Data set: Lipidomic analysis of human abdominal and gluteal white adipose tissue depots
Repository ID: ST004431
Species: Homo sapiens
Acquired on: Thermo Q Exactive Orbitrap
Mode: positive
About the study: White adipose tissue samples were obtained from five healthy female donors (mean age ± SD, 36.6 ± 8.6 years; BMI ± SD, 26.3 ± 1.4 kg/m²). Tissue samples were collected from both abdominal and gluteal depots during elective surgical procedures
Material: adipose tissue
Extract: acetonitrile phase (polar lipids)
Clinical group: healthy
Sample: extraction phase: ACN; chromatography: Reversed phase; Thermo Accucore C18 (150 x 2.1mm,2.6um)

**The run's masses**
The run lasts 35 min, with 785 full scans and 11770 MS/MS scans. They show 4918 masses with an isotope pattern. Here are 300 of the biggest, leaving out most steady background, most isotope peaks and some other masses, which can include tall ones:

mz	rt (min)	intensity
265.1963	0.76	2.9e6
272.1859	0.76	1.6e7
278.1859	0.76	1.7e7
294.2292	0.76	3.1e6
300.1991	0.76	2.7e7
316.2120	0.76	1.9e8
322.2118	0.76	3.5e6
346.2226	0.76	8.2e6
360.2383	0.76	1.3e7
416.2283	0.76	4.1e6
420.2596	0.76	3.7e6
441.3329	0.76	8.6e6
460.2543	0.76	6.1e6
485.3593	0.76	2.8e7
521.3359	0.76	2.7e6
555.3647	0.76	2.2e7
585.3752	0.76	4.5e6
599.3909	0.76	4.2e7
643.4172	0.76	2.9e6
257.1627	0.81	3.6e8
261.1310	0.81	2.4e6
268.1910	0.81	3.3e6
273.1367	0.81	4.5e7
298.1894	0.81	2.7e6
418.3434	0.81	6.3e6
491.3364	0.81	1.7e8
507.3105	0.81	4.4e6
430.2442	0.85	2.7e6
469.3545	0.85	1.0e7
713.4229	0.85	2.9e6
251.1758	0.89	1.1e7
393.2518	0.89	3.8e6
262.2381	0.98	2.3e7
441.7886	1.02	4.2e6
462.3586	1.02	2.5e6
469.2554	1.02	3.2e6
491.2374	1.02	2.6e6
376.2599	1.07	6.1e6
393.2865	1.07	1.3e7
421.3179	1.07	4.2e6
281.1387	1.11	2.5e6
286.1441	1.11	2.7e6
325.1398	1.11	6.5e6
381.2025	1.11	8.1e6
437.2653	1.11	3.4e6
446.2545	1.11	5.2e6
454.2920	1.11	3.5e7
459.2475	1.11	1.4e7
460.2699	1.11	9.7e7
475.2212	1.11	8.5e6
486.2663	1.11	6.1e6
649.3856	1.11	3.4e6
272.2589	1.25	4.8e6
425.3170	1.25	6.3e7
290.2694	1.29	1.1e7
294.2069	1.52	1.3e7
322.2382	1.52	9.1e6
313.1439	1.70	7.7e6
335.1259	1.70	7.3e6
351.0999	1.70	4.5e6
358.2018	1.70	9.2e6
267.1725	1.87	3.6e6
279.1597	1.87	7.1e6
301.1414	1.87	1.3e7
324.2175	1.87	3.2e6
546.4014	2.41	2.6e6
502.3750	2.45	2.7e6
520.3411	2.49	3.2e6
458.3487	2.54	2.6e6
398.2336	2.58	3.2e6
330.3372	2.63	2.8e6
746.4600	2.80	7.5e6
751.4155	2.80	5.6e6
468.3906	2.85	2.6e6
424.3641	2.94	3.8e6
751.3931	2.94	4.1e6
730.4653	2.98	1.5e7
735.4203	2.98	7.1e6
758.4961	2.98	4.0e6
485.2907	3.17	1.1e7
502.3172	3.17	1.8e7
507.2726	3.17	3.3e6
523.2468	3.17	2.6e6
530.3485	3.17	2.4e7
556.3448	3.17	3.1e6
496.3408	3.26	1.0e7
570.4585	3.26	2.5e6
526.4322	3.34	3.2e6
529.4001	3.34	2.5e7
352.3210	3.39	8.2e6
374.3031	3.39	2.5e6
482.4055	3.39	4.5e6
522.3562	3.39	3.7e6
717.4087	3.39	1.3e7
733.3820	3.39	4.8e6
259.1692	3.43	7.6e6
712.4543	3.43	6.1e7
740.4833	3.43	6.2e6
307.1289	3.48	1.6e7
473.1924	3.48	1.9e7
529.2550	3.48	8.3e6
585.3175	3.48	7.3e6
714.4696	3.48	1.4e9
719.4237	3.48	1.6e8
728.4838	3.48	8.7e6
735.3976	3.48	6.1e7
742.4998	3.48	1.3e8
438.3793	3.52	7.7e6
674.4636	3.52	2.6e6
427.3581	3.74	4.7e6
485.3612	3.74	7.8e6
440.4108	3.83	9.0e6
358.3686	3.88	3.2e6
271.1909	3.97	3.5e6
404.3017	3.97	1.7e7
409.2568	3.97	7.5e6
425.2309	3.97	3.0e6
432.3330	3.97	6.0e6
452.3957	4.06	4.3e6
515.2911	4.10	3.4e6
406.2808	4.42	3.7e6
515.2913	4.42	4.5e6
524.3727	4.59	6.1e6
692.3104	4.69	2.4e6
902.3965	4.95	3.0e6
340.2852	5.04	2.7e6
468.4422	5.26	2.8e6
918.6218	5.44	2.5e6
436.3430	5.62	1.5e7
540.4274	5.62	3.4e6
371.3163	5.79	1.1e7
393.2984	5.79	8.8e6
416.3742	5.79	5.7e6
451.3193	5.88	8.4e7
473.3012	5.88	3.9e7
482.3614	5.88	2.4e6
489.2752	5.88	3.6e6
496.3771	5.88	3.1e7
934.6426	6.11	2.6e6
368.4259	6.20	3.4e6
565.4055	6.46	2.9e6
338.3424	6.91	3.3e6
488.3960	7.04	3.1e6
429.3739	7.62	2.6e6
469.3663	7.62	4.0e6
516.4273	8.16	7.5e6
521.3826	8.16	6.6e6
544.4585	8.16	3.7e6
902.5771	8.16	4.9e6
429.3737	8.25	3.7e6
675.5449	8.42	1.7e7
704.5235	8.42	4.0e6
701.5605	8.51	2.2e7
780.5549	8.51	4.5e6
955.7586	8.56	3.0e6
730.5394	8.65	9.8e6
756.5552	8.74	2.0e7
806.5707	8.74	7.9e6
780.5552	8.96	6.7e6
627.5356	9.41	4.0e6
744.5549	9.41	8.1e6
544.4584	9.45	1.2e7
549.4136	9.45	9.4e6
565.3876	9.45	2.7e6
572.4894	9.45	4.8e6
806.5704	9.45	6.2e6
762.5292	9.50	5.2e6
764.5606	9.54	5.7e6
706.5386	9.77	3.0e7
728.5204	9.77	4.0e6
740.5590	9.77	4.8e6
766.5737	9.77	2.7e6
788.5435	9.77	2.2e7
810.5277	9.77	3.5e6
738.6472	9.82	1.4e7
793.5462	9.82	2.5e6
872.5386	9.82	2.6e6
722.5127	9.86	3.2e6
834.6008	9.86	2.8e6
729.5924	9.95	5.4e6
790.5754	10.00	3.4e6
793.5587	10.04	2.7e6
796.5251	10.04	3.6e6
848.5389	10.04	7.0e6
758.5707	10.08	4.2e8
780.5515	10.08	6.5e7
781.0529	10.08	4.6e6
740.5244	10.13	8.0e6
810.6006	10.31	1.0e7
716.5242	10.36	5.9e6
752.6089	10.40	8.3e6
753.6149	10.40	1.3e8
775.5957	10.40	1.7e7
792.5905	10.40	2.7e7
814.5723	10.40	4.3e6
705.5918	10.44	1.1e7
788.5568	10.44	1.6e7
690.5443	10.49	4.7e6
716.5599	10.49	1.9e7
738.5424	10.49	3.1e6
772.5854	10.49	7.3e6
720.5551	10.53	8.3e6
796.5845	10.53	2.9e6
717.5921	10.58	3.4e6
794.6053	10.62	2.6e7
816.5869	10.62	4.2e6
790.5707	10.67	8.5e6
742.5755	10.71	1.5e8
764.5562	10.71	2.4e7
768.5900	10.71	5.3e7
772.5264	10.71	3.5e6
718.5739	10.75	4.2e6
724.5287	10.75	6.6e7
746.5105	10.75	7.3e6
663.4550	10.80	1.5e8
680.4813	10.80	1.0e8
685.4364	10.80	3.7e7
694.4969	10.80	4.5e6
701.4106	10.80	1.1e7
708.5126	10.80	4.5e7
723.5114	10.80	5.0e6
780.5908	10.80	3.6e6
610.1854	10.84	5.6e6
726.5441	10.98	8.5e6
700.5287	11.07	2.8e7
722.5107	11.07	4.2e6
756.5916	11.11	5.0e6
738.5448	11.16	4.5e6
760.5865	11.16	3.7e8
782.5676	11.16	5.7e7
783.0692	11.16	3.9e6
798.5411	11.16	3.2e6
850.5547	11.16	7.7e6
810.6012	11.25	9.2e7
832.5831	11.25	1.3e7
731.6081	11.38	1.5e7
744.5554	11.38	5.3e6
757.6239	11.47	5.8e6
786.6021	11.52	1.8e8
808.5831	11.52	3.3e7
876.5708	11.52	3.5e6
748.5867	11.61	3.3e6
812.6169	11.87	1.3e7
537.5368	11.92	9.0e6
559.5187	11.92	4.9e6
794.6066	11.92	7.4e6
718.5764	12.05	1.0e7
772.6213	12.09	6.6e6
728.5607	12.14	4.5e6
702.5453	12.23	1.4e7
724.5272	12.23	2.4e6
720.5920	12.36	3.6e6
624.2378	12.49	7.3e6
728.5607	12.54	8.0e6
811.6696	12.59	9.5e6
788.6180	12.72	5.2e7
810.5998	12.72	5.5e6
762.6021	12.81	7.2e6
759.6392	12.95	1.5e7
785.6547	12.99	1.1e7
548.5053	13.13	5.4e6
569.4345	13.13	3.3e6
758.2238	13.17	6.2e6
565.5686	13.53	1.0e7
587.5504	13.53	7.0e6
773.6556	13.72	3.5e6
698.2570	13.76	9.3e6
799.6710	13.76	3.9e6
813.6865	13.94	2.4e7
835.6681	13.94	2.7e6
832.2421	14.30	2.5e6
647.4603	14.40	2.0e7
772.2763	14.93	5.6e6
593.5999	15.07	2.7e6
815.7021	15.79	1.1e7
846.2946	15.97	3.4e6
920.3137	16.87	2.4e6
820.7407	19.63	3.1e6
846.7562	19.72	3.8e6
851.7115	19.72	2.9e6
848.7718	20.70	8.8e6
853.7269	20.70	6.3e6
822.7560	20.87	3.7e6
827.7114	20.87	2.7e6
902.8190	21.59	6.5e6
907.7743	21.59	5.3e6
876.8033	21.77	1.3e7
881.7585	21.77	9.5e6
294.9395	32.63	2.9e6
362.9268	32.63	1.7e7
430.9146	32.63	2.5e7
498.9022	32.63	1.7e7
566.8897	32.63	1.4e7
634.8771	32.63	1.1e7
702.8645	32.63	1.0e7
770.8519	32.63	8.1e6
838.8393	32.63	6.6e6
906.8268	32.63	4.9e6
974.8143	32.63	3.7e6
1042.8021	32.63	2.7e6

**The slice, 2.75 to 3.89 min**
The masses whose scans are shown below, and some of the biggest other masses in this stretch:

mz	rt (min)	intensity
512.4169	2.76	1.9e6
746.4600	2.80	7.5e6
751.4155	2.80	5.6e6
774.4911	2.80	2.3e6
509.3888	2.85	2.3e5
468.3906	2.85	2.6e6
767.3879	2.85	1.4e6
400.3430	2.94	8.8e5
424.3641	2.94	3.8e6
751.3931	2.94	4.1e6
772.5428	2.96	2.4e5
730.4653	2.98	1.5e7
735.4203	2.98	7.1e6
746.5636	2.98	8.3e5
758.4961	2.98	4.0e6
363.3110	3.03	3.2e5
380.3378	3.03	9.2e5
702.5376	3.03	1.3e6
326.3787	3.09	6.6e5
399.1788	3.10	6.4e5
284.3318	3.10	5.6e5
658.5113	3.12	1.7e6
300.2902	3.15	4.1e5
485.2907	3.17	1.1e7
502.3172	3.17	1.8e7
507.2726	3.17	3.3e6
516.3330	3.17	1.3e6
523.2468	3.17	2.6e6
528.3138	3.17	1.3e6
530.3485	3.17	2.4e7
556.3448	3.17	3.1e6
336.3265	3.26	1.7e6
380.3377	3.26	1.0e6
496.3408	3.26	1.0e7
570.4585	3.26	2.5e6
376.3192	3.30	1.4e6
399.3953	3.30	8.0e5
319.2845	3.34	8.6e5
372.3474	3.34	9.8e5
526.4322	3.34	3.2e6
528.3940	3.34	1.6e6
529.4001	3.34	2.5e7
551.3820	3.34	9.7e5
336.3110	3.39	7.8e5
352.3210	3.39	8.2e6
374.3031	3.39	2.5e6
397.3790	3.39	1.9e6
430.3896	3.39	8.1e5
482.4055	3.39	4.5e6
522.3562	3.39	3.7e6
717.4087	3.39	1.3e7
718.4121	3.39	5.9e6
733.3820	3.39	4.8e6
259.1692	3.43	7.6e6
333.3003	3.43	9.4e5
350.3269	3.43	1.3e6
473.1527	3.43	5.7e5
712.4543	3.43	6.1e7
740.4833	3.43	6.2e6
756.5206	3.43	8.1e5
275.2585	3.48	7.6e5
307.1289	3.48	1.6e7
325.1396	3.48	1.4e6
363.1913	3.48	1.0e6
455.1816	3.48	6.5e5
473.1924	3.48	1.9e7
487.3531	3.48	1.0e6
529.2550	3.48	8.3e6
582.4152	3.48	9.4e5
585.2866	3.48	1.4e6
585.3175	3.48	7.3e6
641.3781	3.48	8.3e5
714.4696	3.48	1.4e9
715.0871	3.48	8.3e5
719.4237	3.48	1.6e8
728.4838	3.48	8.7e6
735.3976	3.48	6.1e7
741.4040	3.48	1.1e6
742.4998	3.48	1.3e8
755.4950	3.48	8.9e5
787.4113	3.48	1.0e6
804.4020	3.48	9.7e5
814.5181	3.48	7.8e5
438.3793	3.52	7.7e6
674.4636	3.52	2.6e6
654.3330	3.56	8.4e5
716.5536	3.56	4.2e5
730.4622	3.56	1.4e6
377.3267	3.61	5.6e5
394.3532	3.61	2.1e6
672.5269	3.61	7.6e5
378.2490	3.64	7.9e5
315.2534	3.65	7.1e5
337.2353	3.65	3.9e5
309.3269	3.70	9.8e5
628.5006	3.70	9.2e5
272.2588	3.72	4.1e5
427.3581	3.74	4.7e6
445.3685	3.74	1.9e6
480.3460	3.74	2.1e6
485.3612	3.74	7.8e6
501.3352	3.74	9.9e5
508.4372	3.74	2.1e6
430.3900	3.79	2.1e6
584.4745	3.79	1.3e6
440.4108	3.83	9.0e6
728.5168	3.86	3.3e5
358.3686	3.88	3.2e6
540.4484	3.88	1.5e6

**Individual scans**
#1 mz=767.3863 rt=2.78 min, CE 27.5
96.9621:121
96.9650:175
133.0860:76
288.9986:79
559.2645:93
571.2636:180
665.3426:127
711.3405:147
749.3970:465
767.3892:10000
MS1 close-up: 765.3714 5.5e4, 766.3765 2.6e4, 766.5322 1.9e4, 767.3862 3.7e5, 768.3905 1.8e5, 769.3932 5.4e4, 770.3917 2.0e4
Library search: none. No formula scored well. Low-mass fragments fit 133.0860 C6H13O3+.

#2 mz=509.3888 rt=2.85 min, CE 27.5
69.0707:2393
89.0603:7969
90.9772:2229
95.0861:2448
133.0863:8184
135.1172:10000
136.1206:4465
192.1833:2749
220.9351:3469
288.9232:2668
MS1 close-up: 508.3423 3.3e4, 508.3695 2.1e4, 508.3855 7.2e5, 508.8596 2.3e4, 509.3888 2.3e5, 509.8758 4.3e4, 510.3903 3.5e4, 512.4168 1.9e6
C26H54NO8+; most likely C26H50O8 as [M+NH4]+. No structure assigned. What was isolated is the M+1 isotope of that ion.

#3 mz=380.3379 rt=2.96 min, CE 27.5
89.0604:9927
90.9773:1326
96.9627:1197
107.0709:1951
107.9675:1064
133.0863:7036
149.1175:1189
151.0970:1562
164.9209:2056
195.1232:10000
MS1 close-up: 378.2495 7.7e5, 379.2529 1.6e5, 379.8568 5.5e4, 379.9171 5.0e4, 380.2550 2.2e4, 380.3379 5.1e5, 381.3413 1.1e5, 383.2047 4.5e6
[M+NH4]+ of C20H42O5; a weak lead is 3,6,9,12-Tetraoxatetracosan-1-ol, CCCCCCCCCCCCOCCOCCOCCOCCO or something close to it.
Peaks: m/z 107.0709 C4H11O3+; m/z 149.1175 C7H17O3+; m/z 151.0970 C6H15O4+; m/z 195.1232 C8H19O5+

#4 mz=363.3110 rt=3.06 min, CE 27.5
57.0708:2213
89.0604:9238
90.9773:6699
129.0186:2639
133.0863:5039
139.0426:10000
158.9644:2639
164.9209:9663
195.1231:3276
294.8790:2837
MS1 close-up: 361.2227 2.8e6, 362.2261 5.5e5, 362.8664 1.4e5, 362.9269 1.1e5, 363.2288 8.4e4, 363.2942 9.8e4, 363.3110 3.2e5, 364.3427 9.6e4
Appears at about the same time as scan 3, and together they fit one molecule, C20H42O5, as [M+NH4]+ there and [M+H]+ here. The ion is then C20H43O5+.

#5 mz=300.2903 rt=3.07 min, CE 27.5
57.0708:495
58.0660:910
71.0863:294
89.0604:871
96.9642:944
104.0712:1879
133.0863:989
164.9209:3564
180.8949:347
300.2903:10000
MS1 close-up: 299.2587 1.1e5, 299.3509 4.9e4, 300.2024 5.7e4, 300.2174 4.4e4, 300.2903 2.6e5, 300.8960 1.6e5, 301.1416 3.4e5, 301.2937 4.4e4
The ion is C18H38NO2+.

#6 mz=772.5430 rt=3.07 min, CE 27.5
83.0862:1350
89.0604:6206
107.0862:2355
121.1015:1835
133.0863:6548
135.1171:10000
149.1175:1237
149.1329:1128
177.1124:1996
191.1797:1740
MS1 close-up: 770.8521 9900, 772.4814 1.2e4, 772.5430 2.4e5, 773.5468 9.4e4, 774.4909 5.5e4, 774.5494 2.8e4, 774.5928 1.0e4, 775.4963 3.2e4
Ion formula probably C38H78NO14+. This spectrum alone may not be enough to confirm it.
Peaks: m/z 83.0862 C6H11+; m/z 89.0604 C4H9O2+; m/z 107.0862 C8H11+; m/z 121.1015 C9H13+; m/z 133.0863 C6H13O3+; m/z 135.1171 C10H15+; m/z 149.1175 C7H17O3+; m/z 149.1329 C11H17+; m/z 177.1124 C8H17O4+; m/z 191.1797 C14H23+

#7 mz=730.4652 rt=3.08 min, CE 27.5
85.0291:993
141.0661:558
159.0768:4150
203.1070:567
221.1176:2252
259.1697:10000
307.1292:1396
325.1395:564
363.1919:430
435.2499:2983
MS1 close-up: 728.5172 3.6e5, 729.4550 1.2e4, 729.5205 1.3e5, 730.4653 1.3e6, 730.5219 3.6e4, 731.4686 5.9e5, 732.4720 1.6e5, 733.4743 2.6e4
C40H64N3O9+; most likely C40H60N2O9 as [M+NH4]+. No structure assigned.
Peaks: m/z 85.0291 C4H5O2+; m/z 141.0661 C6H9N2O2+; m/z 159.0768 C6H11N2O3+; m/z 203.1070 C13H15O2+; m/z 221.1176 C13H17O3+; m/z 259.1697 C17H23O2+; m/z 307.1292 C15H19N2O5+; m/z 325.1395 C15H21N2O6+; m/z 363.1919 C19H27N2O5+; m/z 435.2499 C23H35N2O6+

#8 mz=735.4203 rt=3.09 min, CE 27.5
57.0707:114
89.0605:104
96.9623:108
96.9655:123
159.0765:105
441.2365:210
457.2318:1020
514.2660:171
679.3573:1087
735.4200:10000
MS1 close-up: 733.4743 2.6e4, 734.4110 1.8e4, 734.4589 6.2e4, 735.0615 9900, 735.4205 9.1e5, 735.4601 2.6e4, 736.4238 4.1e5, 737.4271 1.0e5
Comes out with scan 7, and together they fit one molecule, C40H60N2O9, as [M+NH4]+ there and [M+Na]+ here. That would make the ion C40H60N2NaO9+.
Peaks: m/z 57.0707 C4H9+; m/z 159.0765 C6H11N2O3+; m/z 441.2365 C23H34N2NaO5+; m/z 457.2318 C23H34N2NaO6+; m/z 514.2660 C26H39N2NaO7+•; m/z 679.3573 C36H52N2NaO9+ (C4H8 lost); m/z 735.4200 precursor

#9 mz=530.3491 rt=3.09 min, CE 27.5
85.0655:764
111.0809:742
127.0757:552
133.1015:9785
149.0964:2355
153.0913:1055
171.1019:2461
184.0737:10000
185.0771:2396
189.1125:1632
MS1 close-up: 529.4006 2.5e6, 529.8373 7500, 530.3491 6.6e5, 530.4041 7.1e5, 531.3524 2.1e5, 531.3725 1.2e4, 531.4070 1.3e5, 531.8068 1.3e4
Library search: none. Tentative formulas, best first: C31H48NO6+, score 0.90. If C31H48NO6+: assigned ions: 189.1125 C9H17O4+, 171.1019 C9H15O3+, 153.0913 C9H13O2+, 149.0964 C10H13O+, 133.1015 C10H13+, 127.0757 C7H11O2+, 111.0809 C7H11O+, 85.0655 C5H9O+. The spectrum may be mixed.

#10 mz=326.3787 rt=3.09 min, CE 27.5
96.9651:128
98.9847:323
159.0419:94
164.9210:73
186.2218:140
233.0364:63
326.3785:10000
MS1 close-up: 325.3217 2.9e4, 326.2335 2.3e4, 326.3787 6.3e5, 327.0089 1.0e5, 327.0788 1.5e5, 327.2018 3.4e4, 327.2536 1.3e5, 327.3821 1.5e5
Ion formula probably C22H48N+.

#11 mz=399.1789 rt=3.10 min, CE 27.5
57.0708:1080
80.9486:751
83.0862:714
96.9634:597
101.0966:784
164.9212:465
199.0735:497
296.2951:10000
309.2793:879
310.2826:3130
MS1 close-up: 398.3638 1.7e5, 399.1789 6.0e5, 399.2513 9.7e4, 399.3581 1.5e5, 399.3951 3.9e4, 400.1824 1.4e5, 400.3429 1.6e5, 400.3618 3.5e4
The ion is C18H32KO7+. This ion alone may not settle the call. Some main peaks are unassigned, so the spectrum may be mixed.

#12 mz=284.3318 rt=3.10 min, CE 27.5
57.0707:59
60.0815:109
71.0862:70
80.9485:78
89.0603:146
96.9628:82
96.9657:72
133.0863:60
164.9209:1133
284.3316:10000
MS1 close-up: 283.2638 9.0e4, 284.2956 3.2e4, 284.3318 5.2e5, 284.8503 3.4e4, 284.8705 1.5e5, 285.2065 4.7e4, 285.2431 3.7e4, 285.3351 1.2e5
Ion formula probably C19H42N+. This spectrum alone may not be enough to confirm it.

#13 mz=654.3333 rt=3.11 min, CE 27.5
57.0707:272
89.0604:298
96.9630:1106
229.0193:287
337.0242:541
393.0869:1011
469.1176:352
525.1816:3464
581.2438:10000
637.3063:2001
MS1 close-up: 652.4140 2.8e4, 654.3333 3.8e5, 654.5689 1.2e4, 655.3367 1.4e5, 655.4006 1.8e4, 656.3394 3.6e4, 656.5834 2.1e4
Ion formula probably C33H54NO8P2+.
Peaks: m/z 337.0242 C11H15O8P2+; m/z 393.0869 C15H23O8P2+; m/z 525.1816 C25H35O8P2+; m/z 581.2438 C29H43O8P2+ (C4H11N lost); m/z 637.3063 C33H51O8P2+ (NH3 lost)
Structure candidates for C33H50O8P2 [M+NH4]+, most likely first: CC(C)(C)c1ccc(OP2(=O)OCC3(CO2)COP(=O)(Oc2ccc(C(C)(C)C)cc2C(C)(C)C)OC3)c(C(C)(C)C)c1 0.29; something else 0.71

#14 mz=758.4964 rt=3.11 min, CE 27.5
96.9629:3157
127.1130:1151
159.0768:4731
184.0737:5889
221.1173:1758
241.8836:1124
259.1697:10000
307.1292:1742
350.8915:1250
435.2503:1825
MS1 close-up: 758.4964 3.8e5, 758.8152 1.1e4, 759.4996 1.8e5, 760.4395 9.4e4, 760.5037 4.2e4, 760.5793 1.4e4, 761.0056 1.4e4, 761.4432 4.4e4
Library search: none. Tentative formulas, best first: C42H68N3O9+, score 0.25. Low-mass fragments fit 159.0768 C6H11N2O3+.

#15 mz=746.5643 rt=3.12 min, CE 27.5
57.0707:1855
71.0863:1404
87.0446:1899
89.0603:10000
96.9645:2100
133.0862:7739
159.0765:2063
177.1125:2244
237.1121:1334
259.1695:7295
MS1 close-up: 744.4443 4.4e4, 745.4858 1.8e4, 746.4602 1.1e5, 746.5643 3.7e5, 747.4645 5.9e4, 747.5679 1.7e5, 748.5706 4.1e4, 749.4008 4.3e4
C37H80NO13+; most likely C37H76O13 as [M+NH4]+. No structure assigned.
Peaks: m/z 57.0707 C4H9+; m/z 71.0863 C5H11+; m/z 87.0446 C4H7O2+; m/z 89.0603 C4H9O2+; m/z 133.0862 C6H13O3+; m/z 177.1125 C8H17O4+; m/z 237.1121 C13H17O4+; m/z 259.1695 C17H23O2+
Structure candidates for C37H76O13 [M+NH4]+, most likely first: CCCCCCCCCCCCCOCCOCCOCCOCCOCCOCCOCCOCCOCCOCCOCCOCCO 0.19; CCCCCCCCCCOCCOCCOCCOCCOCCOCCOCCOCCOCCOCCOCCOCCOC(C)C 0.07; something else 0.74

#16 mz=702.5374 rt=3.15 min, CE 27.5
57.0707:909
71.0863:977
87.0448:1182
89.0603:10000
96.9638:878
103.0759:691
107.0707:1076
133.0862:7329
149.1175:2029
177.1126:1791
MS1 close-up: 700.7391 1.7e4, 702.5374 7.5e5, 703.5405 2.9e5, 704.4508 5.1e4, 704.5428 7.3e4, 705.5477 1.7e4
[M+NH4]+ of C35H72O12; a weak lead is CCCCCCCCCCCCCOCCOCCOCCOCCOCCOCCOCCOCCOCCOCCOCCO or something close to it.
Peaks: m/z 57.0707 C4H9+; m/z 71.0863 C5H11+; m/z 87.0448 C4H7O2+; m/z 89.0603 C4H9O2+; m/z 103.0759 C5H11O2+; m/z 107.0707 C4H11O3+; m/z 133.0862 C6H13O3+; m/z 149.1175 C7H17O3+; m/z 177.1126 C8H17O4+

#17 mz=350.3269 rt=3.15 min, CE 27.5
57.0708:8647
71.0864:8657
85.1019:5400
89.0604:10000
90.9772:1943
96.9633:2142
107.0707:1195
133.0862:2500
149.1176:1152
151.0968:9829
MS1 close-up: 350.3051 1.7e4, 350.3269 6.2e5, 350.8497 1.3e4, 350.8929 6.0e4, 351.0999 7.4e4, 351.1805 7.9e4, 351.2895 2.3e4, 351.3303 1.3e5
C19H44NO4+; most likely C19H40O4 as [M+NH4]+. No structure assigned. Class: Organooxygen compounds.
Peaks: m/z 57.0708 C4H9+; m/z 71.0864 C5H11+; m/z 85.1019 C6H13+; m/z 107.0707 C4H11O3+; m/z 149.1176 C7H17O3+; m/z 151.0968 C6H15O4+
Structure candidates for C19H40O4 [M+NH4]+, most likely first: 2-[2-(2-tridecoxyethoxy)ethoxy]ethanol, CCCCCCCCCCCCCOCCOCCOCCO 0.49; 2-[2-(2-tridecan-2-yloxyethoxy)ethoxy]ethanol, CCCCCCCCCCCC(C)OCCOCCOCCO 0.05; something else 0.46

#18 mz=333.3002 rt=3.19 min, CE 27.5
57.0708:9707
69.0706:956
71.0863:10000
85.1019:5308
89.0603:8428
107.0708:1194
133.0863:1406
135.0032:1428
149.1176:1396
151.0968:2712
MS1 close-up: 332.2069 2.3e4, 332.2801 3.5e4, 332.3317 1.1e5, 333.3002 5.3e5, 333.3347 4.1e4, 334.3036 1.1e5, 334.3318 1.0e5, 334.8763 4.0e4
Appears at about the same time as scan 17, and the two masses fit one molecule, C19H40O4, as [M+NH4]+ there and [M+H]+ here. [M+H]+ of C19H40O4; a weak lead is 2-[2-(2-tridecoxyethoxy)ethoxy]ethanol, CCCCCCCCCCCCCOCCOCCOCCO or something close to it. Class: Organooxygen compounds.
Peaks: m/z 57.0708 C4H9+; m/z 69.0706 C5H9+; m/z 71.0863 C5H11+; m/z 85.1019 C6H13+; m/z 107.0708 C4H11O3+; m/z 149.1176 C7H17O3+; m/z 151.0968 C6H15O4+
Structure candidates for C19H40O4 [M+H]+, most likely first: 2-[2-(2-tridecoxyethoxy)ethoxy]ethanol, CCCCCCCCCCCCCOCCOCCOCCO 0.38; 2-[2-[2-(11-methyldodecoxy)ethoxy]ethoxy]ethanol, CC(C)CCCCCCCCCCOCCOCCOCCO 0.04; something else 0.58

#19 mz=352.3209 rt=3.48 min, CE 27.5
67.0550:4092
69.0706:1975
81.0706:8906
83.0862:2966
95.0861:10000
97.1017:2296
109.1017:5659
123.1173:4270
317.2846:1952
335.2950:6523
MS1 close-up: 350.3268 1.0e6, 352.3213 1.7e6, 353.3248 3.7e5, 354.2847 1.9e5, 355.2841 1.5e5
A weak lead: FA 22:3, C22H38O2, [M+NH4]+.
Peaks: m/z 67.0550 C5H7+; m/z 69.0706 C5H9+; m/z 81.0706 C6H9+; m/z 83.0862 C6H11+; m/z 95.0861 C7H11+; m/z 97.1017 C7H13+; m/z 109.1017 C8H13+; m/z 123.1173 C9H15+; m/z 317.2846 C22H37O+ (H2O + NH3 lost); m/z 335.2950 C22H39O2+ (NH3 lost)

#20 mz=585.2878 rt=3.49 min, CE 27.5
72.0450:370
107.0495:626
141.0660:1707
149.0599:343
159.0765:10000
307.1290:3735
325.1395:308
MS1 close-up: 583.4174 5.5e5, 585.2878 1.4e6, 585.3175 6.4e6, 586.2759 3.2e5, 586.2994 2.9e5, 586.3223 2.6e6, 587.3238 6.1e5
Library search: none. No formula scored well. Low-mass fragments fit 159.0765 C6H11N2O3+, 141.0660 C6H9N2O2+, 107.0495 C7H7O+. The spectrum may be mixed.

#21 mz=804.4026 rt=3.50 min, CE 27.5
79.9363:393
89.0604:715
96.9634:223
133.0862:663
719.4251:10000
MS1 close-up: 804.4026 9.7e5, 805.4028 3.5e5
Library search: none. No formula scored well. Low-mass fragments fit 133.0862 C6H13O3+, 89.0604 C4H9O2+.

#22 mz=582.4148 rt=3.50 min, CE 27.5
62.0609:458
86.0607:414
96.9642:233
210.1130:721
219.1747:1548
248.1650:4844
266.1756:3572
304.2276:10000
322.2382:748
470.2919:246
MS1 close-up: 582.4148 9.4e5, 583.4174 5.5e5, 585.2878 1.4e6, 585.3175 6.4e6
Likely CC(C)(C)c1cc(CCC(=O)NCCOC(=O)CCc2cc(C(C)(C)C)c(O)c(C(C)(C)C)c2)cc(C(C)(C)C)c1O (C36H55NO5, [M+H]+).
Peaks: m/z 62.0609 C2H8NO+; m/z 86.0607 C4H8NO+; m/z 210.1130 C11H16NO3+; m/z 219.1747 C15H23O+ (*Cc1cc(C(C)(C)C)c(O)c(C(C)(C)C)c1); m/z 248.1650 C15H22NO2+; m/z 266.1756 C15H24NO3+; m/z 304.2276 C19H30NO2+ (*CCNC(=O)CCc1cc(C(C)(C)C)c(O)c(C(C)(C)C)c1); m/z 322.2382 C19H32NO3+
Structure candidates for C36H55NO5 [M+H]+, most likely first: CC(C)(C)c1cc(CCC(=O)NCCOC(=O)CCc2cc(C(C)(C)C)c(O)c(C(C)(C)C)c2)cc(C(C)(C)C)c1O 0.75; something else 0.25

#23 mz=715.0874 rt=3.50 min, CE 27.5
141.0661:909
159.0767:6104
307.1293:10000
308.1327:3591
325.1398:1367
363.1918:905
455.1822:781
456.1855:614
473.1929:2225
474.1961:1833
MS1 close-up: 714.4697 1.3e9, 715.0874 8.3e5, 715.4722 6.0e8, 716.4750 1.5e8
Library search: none. No formula scored well. Low-mass fragments fit 159.0767 C6H11N2O3+, 141.0661 C6H9N2O2+. The spectrum may be mixed.

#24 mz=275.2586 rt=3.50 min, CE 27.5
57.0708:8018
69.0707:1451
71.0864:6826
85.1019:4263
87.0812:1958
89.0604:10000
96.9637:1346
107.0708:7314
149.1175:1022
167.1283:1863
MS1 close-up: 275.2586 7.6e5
Likely 2-(2-dodecoxyethoxy)ethanol, CCCCCCCCCCCCOCCOCCO or a close isomer (C16H34O3, [M+H]+). Class: Organooxygen compounds.
Peaks: m/z 57.0708 C4H9+; m/z 69.0707 C5H9+; m/z 71.0864 C5H11+; m/z 85.1019 C6H13+; m/z 87.0812 C5H11O+; m/z 107.0708 C4H11O3+; m/z 149.1175 C7H17O3+

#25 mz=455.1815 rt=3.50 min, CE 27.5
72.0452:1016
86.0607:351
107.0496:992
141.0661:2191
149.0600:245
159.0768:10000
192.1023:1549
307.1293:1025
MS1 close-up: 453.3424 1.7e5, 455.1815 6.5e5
C24H27N2O7+; most likely C24H28N2O8 as [M+H-H2O]+. No structure assigned. This ion alone may not settle the call.
Peaks: m/z 72.0452 C3H6NO+; m/z 107.0496 C7H7O+; m/z 141.0661 C6H9N2O2+; m/z 159.0768 C6H11N2O3+; m/z 192.1023 C11H14NO2+; m/z 307.1293 C15H19N2O5+

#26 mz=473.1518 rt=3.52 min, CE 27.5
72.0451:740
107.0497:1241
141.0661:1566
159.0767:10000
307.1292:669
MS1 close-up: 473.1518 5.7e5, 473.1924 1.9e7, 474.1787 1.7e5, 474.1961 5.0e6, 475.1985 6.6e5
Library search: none. Tentative formulas, best first: C18H25N4O11+, score 0.15. Low-mass fragments fit 159.0767 C6H11N2O3+, 141.0661 C6H9N2O2+, 107.0497 C7H7O+. The spectrum may be mixed.

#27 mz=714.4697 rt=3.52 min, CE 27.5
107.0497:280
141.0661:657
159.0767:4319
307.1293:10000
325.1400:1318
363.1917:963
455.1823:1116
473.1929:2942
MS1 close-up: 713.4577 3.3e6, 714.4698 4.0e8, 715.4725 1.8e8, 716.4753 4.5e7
Likely Antioxidant 697, CC(C)(C)c1cc(CCC(=O)OCCNC(=O)C(=O)NCCOC(=O)CCc2cc(C(C)(C)C)c(O)c(C(C)(C)C)c2)cc(C(C)(C)C)c1O (C40H60N2O8, [M+NH4]+). Class: Carboxylic acids and derivatives.
Peaks: m/z 141.0661 C6H9N2O2+; m/z 159.0767 C6H11N2O3+; m/z 307.1293 C15H19N2O5+; m/z 325.1400 C15H21N2O6+; m/z 363.1917 C19H27N2O5+; m/z 473.1929 C24H29N2O8+
Structure candidates for C40H60N2O8 [M+NH4]+, most likely first: Antioxidant 697, CC(C)(C)c1cc(CCC(=O)OCCNC(=O)C(=O)NCCOC(=O)CCc2cc(C(C)(C)C)c(O)c(C(C)(C)C)c2)cc(C(C)(C)C)c1O 0.84; something else 0.16

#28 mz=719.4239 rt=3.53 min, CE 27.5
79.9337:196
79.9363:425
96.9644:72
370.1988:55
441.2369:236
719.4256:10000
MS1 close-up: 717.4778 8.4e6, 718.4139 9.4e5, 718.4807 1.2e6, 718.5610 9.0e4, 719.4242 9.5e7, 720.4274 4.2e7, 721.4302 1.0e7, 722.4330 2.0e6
Appears at about the same time as scan 27, and the two masses fit one molecule, C40H60N2O8, as [M+NH4]+ there and [M+Na]+ here. So this ion is probably C40H60N2NaO8+.

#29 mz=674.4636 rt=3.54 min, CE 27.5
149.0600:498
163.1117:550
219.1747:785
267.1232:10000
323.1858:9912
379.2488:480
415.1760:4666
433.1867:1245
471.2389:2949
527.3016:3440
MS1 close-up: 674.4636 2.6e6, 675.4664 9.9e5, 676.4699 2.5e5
Likely CC(C)(C)c1cc(CCC(=O)OCC(CO)(CO)COC(=O)CCc2cc(C(C)(C)C)c(O)c(C(C)(C)C)c2)cc(C(C)(C)C)c1O (C39H60O8, [M+NH4]+). Class: Benzene and substituted derivatives.
Peaks: m/z 149.0600 C9H9O2+; m/z 163.1117 C11H15O+; m/z 219.1747 C15H23O+ (*Cc1cc(C(C)(C)C)c(O)c(C(C)(C)C)c1); m/z 267.1232 C14H19O5+; m/z 323.1858 C18H27O5+; m/z 379.2488 C22H35O5+; m/z 433.1867 C23H29O8+
Structure candidates for C39H60O8 [M+NH4]+, most likely first: CC(C)(C)c1cc(CCC(=O)OCC(CO)(CO)COC(=O)CCc2cc(C(C)(C)C)c(O)c(C(C)(C)C)c2)cc(C(C)(C)C)c1O 0.77; something else 0.23

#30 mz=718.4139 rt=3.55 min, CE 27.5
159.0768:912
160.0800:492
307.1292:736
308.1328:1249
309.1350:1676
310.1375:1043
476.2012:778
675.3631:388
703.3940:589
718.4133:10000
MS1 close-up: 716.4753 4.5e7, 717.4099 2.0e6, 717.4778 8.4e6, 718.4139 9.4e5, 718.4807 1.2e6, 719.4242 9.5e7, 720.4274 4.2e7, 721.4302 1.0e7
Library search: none. No formula scored well. Low-mass fragments fit 159.0768 C6H11N2O3+. The spectrum may be mixed.

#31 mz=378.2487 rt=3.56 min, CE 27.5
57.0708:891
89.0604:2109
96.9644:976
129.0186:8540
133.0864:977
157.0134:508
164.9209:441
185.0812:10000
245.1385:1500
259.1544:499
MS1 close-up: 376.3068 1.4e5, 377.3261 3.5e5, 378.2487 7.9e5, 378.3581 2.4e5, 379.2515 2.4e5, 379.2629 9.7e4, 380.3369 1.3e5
Likely Tributyl citrate, CCCCOC(=O)CC(O)(CC(=O)OCCCC)C(=O)OCCCC (C18H32O7, [M+NH4]+).
Peaks: m/z 57.0708 C4H9+ (*CCCC); m/z 89.0604 C4H9O2+; m/z 129.0186 C5H5O4+; m/z 133.0864 C6H13O3+; m/z 157.0134 C6H5O5+; m/z 185.0812 C9H13O4+; m/z 245.1385 C12H21O5+ (*C(O)(CC(=O)OCCCC)C(=O)OCCCC); m/z 259.1544 C13H23O5+
Structure candidates for C18H32O7 [M+NH4]+, most likely first: Tributyl citrate, CCCCOC(=O)CC(O)(CC(=O)OCCCC)C(=O)OCCCC 0.71; tris(2-methylpropyl) 2-hydroxypropane-1,2,3-tricarboxylate, CC(C)COC(=O)CC(O)(CC(=O)OCC(C)C)C(=O)OCC(C)C 0.05; dibutyl 2-(1-butylperoxyethenyl)-2-hydroxybutanedioate, C=C(OOCCCC)C(O)(CC(=O)OCCCC)C(=O)OCCCC 0.03; something else 0.21

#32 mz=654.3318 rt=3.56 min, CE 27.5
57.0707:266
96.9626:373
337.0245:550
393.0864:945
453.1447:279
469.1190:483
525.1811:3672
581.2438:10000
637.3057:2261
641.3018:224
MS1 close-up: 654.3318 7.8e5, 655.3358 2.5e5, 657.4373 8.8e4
Ion formula probably C33H54NO8P2+.
Peaks: m/z 337.0245 C11H15O8P2+; m/z 393.0864 C15H23O8P2+; m/z 469.1190 C21H27O8P2+; m/z 525.1811 C25H35O8P2+; m/z 581.2438 C29H43O8P2+ (C4H11N lost); m/z 637.3057 C33H51O8P2+ (NH3 lost)
Structure candidates for C33H50O8P2 [M+NH4]+, most likely first: CC(C)(C)c1ccc(OP2(=O)OCC3(CO2)COP(=O)(Oc2ccc(C(C)(C)C)cc2C(C)(C)C)OC3)c(C(C)(C)C)c1 0.29; something else 0.71

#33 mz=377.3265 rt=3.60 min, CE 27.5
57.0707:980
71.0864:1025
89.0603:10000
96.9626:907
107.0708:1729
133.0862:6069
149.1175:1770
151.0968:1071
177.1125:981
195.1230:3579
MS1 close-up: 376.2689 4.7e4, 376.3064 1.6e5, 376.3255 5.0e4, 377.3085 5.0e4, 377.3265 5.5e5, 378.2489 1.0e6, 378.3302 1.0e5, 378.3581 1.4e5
[M+H]+ of C21H44O5; a weak lead is 2-[2-[2-(2-tridecoxyethoxy)ethoxy]ethoxy]ethanol, CCCCCCCCCCCCCOCCOCCOCCOCCO or something close to it.
Peaks: m/z 57.0707 C4H9+; m/z 71.0864 C5H11+; m/z 107.0708 C4H11O3+; m/z 149.1175 C7H17O3+; m/z 151.0968 C6H15O4+; m/z 195.1230 C8H19O5+

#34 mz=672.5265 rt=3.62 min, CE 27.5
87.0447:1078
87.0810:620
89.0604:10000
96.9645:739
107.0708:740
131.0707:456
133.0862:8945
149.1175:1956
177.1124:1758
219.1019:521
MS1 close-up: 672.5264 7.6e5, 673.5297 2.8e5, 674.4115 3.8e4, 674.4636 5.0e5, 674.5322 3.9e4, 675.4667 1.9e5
[M+NH4]+ of C34H70O11; a weak lead is CCCCCCCCCCCCCCOCCOCCOCCOCCOCCOCCOCCOCCOCCOCCO or something close to it.
Peaks: m/z 87.0447 C4H7O2+; m/z 87.0810 C5H11O+; m/z 89.0604 C4H9O2+; m/z 107.0708 C4H11O3+; m/z 131.0707 C6H11O3+; m/z 133.0862 C6H13O3+; m/z 149.1175 C7H17O3+; m/z 177.1124 C8H17O4+; m/z 219.1019 C13H15O3+

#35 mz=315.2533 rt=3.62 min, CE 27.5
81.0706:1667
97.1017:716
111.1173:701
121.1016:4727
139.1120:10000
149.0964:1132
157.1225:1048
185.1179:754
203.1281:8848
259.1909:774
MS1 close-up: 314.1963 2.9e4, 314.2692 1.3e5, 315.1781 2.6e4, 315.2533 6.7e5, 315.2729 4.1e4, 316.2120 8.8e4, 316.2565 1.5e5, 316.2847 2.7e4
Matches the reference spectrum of Dibutyl sebacate. Formula C18H34O4, ion [M+H]+, structure C(CCCCC(=O)OCCCC)CCCC(=O)OCCCC. Class: Fatty Acyls.
Peaks: m/z 81.0706 C6H9+; m/z 97.1017 C7H13+; m/z 111.1173 C8H15+; m/z 121.1016 C9H13+; m/z 139.1120 C9H15O+; m/z 149.0964 C10H13O+; m/z 157.1225 C9H17O2+ (*CCCCC(=O)OCCCC); m/z 185.1179 C10H17O3+; m/z 203.1281 C10H19O4+; m/z 259.1909 C14H27O4+ (*OC(=O)CCCCCCCCC(=O)OCCCC)

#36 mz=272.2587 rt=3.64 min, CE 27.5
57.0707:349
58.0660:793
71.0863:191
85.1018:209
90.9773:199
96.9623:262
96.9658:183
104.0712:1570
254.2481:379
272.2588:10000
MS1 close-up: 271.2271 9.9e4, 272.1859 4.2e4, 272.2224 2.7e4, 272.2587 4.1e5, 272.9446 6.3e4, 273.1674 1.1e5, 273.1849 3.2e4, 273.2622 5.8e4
Likely 2-(Dodecyldimethylammonio)acetate, CCCCCCCCCCCC[N+](C)(C)CC(=O)[O-] or a close isomer (C16H33NO2, [M+H]+).
Peaks: m/z 57.0707 C4H9+; m/z 58.0660 C3H8N+; m/z 71.0863 C5H11+; m/z 85.1018 C6H13+; m/z 104.0712 C4H10NO2+; m/z 254.2481 C16H32NO+ (H2O lost); m/z 272.2588 precursor

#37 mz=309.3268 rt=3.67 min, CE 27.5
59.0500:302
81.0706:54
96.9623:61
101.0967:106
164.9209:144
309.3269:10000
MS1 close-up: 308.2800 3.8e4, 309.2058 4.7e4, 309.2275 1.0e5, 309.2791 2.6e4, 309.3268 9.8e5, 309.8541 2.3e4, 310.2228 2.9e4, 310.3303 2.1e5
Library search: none. No formula scored well. Low-mass fragments fit 101.0967 C6H13O+, 81.0706 C6H9+.

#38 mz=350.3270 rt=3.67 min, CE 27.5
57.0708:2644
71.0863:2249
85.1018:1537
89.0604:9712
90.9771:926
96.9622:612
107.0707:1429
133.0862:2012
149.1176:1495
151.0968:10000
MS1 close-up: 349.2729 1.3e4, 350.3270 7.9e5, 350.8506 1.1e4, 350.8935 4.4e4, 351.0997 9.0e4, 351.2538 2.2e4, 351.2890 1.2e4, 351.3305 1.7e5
This mass peaks at the same time as that of scan 18, and together they fit one molecule, C19H40O4, as [M+H]+ there and [M+NH4]+ here. [M+NH4]+ of C19H40O4; a weak lead is 2-[2-(2-tridecoxyethoxy)ethoxy]ethanol, CCCCCCCCCCCCCOCCOCCOCCO or something close to it.
Peaks: m/z 57.0708 C4H9+; m/z 71.0863 C5H11+; m/z 85.1018 C6H13+; m/z 107.0707 C4H11O3+; m/z 149.1176 C7H17O3+; m/z 151.0968 C6H15O4+

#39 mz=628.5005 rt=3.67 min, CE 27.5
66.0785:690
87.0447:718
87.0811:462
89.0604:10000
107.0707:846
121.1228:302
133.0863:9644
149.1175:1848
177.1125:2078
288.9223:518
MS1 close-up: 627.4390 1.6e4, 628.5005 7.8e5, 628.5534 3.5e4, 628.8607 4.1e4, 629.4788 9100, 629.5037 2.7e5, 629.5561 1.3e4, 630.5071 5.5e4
C32H70NO10+; most likely C32H66O10 as [M+NH4]+. No structure assigned. Class: Organooxygen compounds.
Peaks: m/z 87.0447 C4H7O2+; m/z 87.0811 C5H11O+; m/z 89.0604 C4H9O2+; m/z 107.0707 C4H11O3+; m/z 133.0863 C6H13O3+; m/z 149.1175 C7H17O3+; m/z 177.1125 C8H17O4+
Structure candidates for C32H66O10 [M+NH4]+, most likely first: CCCCCCCCCCCCCCOCCOCCOCCOCCOCCOCCOCCOCCOCCO 0.46; something else 0.54

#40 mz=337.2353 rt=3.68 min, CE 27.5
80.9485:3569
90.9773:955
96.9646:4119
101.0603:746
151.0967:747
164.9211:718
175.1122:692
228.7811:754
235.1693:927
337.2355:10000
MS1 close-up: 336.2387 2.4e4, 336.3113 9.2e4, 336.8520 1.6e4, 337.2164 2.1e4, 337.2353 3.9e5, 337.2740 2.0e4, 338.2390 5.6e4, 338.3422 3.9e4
Appears at about the same time as scan 35, and together they fit one molecule, C18H34O4, as [M+H]+ there and [M+Na]+ here. The ion is then C18H34NaO4+.

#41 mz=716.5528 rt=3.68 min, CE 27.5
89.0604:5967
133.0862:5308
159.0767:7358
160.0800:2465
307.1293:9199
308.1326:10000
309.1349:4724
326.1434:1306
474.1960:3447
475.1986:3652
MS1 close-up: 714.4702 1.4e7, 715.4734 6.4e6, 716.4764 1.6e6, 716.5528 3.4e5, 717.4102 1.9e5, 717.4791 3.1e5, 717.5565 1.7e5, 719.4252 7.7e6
Ion formula probably C36H78NO12+. This spectrum alone may not be enough to confirm it. The spectrum may be mixed.

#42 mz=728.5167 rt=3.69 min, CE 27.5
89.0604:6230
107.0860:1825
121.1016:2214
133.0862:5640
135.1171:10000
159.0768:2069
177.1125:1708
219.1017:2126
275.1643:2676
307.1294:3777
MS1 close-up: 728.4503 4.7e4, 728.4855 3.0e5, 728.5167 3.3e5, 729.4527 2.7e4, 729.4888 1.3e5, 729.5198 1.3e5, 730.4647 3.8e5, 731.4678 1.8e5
Ion formula probably C36H74NO13+. This spectrum alone may not be enough to confirm it. The spectrum may be mixed.
Peaks: m/z 89.0604 C4H9O2+; m/z 107.0860 C8H11+; m/z 121.1016 C9H13+; m/z 133.0862 C6H13O3+; m/z 135.1171 C10H15+; m/z 177.1125 C8H17O4+; m/z 219.1017 C13H15O3+; m/z 275.1643 C17H23O3+
Structure candidates for C36H70O13 [M+NH4]+, most likely first: CCCCCCCCCC(=O)OCCOCCOCCOCCOCCOCCOCCOCCOCCOCCOC(=O)CCCCC 0.12; CCCCC(CC)C(=O)OCCOCCOCCOCCOCCOCCOCCOCCOCCOCCOC(=O)C(CC)CCCC 0.08; CCCCCCCC(=O)OCCOCCOCCOCCOCCOCCOCCOCCOCCOCCOC(=O)C(CC)CCCC 0.04; something else 0.76

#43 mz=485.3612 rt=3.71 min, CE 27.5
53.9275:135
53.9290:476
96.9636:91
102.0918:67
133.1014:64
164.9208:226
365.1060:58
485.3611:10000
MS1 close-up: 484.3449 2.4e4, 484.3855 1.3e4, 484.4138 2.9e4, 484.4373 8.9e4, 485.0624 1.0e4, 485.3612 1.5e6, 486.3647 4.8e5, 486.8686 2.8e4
The ion is C29H50NaO4+. This ion alone may not settle the call.

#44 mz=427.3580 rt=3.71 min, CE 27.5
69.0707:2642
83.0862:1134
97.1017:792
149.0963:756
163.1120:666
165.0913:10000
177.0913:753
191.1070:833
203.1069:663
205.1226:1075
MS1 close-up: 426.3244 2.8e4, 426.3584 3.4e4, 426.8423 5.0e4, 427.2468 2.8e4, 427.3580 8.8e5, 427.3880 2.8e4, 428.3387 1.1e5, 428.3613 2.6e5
C29H47O2+; most likely C29H46O2 as [M+H]+. No structure assigned. Class: Prenol lipids.
Peaks: m/z 69.0707 C5H9+; m/z 83.0862 C6H11+; m/z 97.1017 C7H13+; m/z 149.0963 C10H13O+; m/z 163.1120 C11H15O+; m/z 165.0913 C10H13O2+; m/z 177.0913 C11H13O2+; m/z 191.1070 C12H15O2+; m/z 203.1069 C13H15O2+; m/z 205.1226 C13H17O2+
Structure candidates for C29H46O2 [M+H]+, most likely first: CC(C)=CCCC(C)=CCCC(C)CCCC1(C)CCc2c(C)c(O)c(C)c(C)c2O1 0.49; something else 0.51

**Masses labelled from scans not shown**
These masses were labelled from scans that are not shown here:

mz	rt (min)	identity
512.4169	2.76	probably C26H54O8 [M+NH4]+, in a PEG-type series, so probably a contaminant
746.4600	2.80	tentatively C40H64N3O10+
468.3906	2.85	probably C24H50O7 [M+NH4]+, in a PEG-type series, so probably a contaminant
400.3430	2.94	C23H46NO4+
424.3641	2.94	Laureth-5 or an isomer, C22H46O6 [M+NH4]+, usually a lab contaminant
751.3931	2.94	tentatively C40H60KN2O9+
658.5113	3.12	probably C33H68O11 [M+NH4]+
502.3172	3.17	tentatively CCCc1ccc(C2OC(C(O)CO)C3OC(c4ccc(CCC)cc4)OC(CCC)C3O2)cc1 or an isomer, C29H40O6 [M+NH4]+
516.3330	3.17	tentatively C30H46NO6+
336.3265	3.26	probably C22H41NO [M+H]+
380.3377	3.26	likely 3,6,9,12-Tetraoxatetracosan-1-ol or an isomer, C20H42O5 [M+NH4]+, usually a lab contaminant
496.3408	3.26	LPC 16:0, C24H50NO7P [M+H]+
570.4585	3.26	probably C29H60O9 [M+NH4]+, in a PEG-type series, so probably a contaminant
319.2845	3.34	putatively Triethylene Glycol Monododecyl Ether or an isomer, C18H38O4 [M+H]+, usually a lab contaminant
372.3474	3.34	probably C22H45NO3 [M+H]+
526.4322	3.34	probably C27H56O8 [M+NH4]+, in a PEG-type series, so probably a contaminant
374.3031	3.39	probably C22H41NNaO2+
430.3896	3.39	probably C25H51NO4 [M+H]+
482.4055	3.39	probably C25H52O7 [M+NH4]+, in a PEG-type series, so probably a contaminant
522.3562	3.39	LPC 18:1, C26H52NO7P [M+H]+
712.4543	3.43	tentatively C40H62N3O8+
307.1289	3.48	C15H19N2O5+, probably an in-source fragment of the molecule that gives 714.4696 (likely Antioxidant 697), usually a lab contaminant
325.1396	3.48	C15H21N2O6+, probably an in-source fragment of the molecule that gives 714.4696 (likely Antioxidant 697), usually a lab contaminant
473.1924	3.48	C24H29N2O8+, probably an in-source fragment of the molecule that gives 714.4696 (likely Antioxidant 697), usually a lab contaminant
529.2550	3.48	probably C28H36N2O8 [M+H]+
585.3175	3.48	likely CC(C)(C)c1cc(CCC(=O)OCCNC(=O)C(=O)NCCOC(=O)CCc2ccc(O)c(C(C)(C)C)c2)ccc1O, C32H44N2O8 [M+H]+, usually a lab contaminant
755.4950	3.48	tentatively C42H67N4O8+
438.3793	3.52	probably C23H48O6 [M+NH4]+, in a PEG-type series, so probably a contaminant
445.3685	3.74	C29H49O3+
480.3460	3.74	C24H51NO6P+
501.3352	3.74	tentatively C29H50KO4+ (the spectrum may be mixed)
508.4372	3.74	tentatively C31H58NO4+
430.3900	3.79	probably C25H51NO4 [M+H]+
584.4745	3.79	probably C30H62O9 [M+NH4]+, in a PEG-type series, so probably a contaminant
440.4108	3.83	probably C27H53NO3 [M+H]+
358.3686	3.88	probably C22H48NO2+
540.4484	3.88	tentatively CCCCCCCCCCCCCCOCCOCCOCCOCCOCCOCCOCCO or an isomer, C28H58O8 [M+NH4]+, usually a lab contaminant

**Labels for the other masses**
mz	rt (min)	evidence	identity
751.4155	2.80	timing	probably [M+Na]+ of the molecule that gives 746.4600 (tentatively C40H60N2O10)
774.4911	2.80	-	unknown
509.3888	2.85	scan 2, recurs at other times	perhaps an isotope peak of C26H54NO8+ (perhaps background, or a peak's tail)
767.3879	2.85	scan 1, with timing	probably [M+K]+ of the molecule that gives 746.4600 (tentatively C40H60N2O10)
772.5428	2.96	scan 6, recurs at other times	tentatively C38H78NO14+ (perhaps background, or a peak's tail)
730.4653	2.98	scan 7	probably C40H60N2O9 [M+NH4]+
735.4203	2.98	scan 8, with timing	probably [M+Na]+ of the molecule that gives 730.4653 (C40H60N2O9)
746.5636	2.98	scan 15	probably C37H76O13 [M+NH4]+
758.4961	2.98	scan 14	unknown
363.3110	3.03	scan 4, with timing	probably [M+H]+ of the molecule that gives 380.3378 (tentatively 3,6,9,12-Tetraoxatetracosan-1-ol or an isomer), usually a lab contaminant
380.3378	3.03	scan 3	tentatively 3,6,9,12-Tetraoxatetracosan-1-ol or an isomer, C20H42O5 [M+NH4]+, usually a lab contaminant
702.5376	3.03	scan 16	tentatively CCCCCCCCCCCCCOCCOCCOCCOCCOCCOCCOCCOCCOCCOCCOCCO or an isomer, C35H72O12 [M+NH4]+, usually a lab contaminant
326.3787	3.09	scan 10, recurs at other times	tentatively C22H48N+ (perhaps background, or a peak's tail)
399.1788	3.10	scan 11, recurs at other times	probably C18H32KO7+ (the spectrum may be mixed) (perhaps background, or a peak's tail)
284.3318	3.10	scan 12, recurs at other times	tentatively C19H42N+ (perhaps background, or a peak's tail)
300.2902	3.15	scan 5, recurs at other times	probably C18H38NO2+ (perhaps background, or a peak's tail)
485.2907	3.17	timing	probably [M+H]+ of the molecule that gives 502.3172 (C29H40O6)
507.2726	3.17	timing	probably [M+Na]+ of the molecule that gives 502.3172 (C29H40O6)
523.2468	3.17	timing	probably [M+K]+ of the molecule that gives 502.3172 (C29H40O6)
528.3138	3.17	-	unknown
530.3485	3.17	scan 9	unknown
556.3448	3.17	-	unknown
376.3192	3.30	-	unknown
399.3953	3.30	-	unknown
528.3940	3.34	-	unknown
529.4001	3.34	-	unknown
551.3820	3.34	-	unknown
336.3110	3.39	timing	probably [M+NH4]+ of the molecule that gives 319.2845 (putatively Triethylene Glycol Monododecyl Ether or an isomer), usually a lab contaminant
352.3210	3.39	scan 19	tentatively FA 22:3, C22H38O2 [M+NH4]+
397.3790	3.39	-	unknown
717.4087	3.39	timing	probably [M+Na]+ of the molecule that gives 712.4543 (tentatively C40H58N2O8)
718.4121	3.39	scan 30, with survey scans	probably an isotope peak of 717.4087
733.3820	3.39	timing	probably [M+K]+ of the molecule that gives 712.4543 (tentatively C40H58N2O8)
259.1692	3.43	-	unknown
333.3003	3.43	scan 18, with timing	probably [M+H]+ of the molecule that gives 350.3269 (tentatively 2-[2-(2-tridecoxyethoxy)ethoxy]ethanol or an isomer), usually a lab contaminant
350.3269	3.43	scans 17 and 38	tentatively 2-[2-(2-tridecoxyethoxy)ethoxy]ethanol or an isomer, C19H40O4 [M+NH4]+, usually a lab contaminant
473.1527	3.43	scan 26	unknown
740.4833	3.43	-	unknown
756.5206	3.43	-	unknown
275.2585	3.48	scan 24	likely 2-(2-dodecoxyethoxy)ethanol or an isomer, C16H34O3 [M+H]+, usually a lab contaminant
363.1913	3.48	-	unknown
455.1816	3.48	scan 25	probably C24H28N2O8 [M+H-H2O]+
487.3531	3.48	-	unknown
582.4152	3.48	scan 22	likely CC(C)(C)c1cc(CCC(=O)NCCOC(=O)CCc2cc(C(C)(C)C)c(O)c(C(C)(C)C)c2)cc(C(C)(C)C)c1O, C36H55NO5 [M+H]+
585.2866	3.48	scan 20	unknown
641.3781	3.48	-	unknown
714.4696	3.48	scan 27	likely Antioxidant 697, C40H60N2O8 [M+NH4]+, usually a lab contaminant
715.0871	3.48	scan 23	unknown
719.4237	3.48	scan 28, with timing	probably [M+Na]+ of the molecule that gives 714.4696 (likely Antioxidant 697), usually a lab contaminant
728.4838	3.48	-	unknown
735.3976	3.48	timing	probably [M+K]+ of the molecule that gives 714.4696 (likely Antioxidant 697), usually a lab contaminant
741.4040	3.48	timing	probably [M+2Na-H]+ of the molecule that gives 714.4696 (likely Antioxidant 697), usually a lab contaminant
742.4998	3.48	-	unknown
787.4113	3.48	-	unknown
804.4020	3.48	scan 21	unknown
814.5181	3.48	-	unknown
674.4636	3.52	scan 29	likely CC(C)(C)c1cc(CCC(=O)OCC(CO)(CO)COC(=O)CCc2cc(C(C)(C)C)c(O)c(C(C)(C)C)c2)cc(C(C)(C)C)c1O, C39H60O8 [M+NH4]+, usually a lab contaminant
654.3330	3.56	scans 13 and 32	tentatively C33H54NO8P2+
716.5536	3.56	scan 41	tentatively C36H78NO12+ (the spectrum may be mixed)
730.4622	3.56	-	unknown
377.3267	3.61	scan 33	tentatively 2-[2-[2-(2-tridecoxyethoxy)ethoxy]ethoxy]ethanol or an isomer, C21H44O5 [M+H]+, usually a lab contaminant
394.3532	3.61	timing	probably [M+NH4]+ of the molecule that gives 377.3267 (C21H44O5), usually a lab contaminant
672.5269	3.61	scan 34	tentatively CCCCCCCCCCCCCCOCCOCCOCCOCCOCCOCCOCCOCCOCCOCCO or an isomer, C34H70O11 [M+NH4]+, usually a lab contaminant
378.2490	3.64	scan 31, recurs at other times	likely Tributyl citrate, C18H32O7 [M+NH4]+, usually a lab contaminant (perhaps background, or a peak's tail)
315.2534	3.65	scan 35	putatively Dibutyl sebacate, C18H34O4 [M+H]+, usually a lab contaminant
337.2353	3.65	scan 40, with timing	probably [M+Na]+ of the molecule that gives 315.2534 (putatively Dibutyl sebacate), usually a lab contaminant
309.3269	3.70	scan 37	unknown
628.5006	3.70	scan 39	probably C32H66O10 [M+NH4]+, in a PEG-type series, so probably a contaminant
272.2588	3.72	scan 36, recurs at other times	likely 2-(Dodecyldimethylammonio)acetate or an isomer, C16H33NO2 [M+H]+, usually a lab contaminant (perhaps background, or a peak's tail)
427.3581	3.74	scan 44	probably C29H46O2 [M+H]+
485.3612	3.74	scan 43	probably C29H50NaO4+
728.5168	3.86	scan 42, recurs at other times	tentatively C36H74NO13+ (the spectrum may be mixed) (perhaps background, or a peak's tail)

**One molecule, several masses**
- At 2.80 min, 3 masses probably come from one molecule, C40H60N2O10: 746.4600 [M+NH4]+, 751.4155 [M+Na]+ and 767.3879 [M+K]+.
- At 2.98 min, 2 masses probably come from one molecule, C40H60N2O9: 730.4653 [M+NH4]+ and 735.4203 [M+Na]+.
- At 3.03 min, 2 masses probably come from one molecule, tentatively 3,6,9,12-Tetraoxatetracosan-1-ol or an isomer (C20H42O5), usually a lab contaminant: 380.3378 [M+NH4]+ and 363.3110 [M+H]+.
- At 3.17 min, 4 masses probably come from one molecule, tentatively CCCc1ccc(C2OC(C(O)CO)C3OC(c4ccc(CCC)cc4)OC(CCC)C3O2)cc1 or an isomer (C29H40O6): 502.3172 [M+NH4]+, 485.2907 [M+H]+, 507.2726 [M+Na]+ and 523.2468 [M+K]+.
- At 3.34 min, 2 masses probably come from one molecule, putatively Triethylene Glycol Monododecyl Ether or an isomer (C18H38O4), usually a lab contaminant: 319.2845 [M+H]+ and 336.3110 [M+NH4]+.
- At 3.43 min, 2 masses probably come from one molecule, tentatively 2-[2-(2-tridecoxyethoxy)ethoxy]ethanol or an isomer (C19H40O4), usually a lab contaminant: 350.3269 [M+NH4]+ and 333.3003 [M+H]+.
- At 3.43 min, 3 masses probably come from one molecule, C40H58N2O8: 712.4543 [M+NH4]+, 717.4087 [M+Na]+ and 733.3820 [M+K]+.
- At 3.48 min, 7 masses probably come from one molecule, likely Antioxidant 697 (C40H60N2O8), usually a lab contaminant: 714.4696 [M+NH4]+, 719.4237 [M+Na]+, 735.3976 [M+K]+, 741.4040 [M+2Na-H]+, 307.1289 fragment, 325.1396 fragment and 473.1924 fragment.
- At 3.61 min, 2 masses probably come from one molecule, tentatively 2-[2-[2-(2-tridecoxyethoxy)ethoxy]ethoxy]ethanol or an isomer (C21H44O5), usually a lab contaminant: 377.3267 [M+H]+ and 394.3532 [M+NH4]+.
- At 3.65 min, 2 masses probably come from one molecule, putatively Dibutyl sebacate (C18H34O4), usually a lab contaminant: 315.2534 [M+H]+ and 337.2353 [M+Na]+.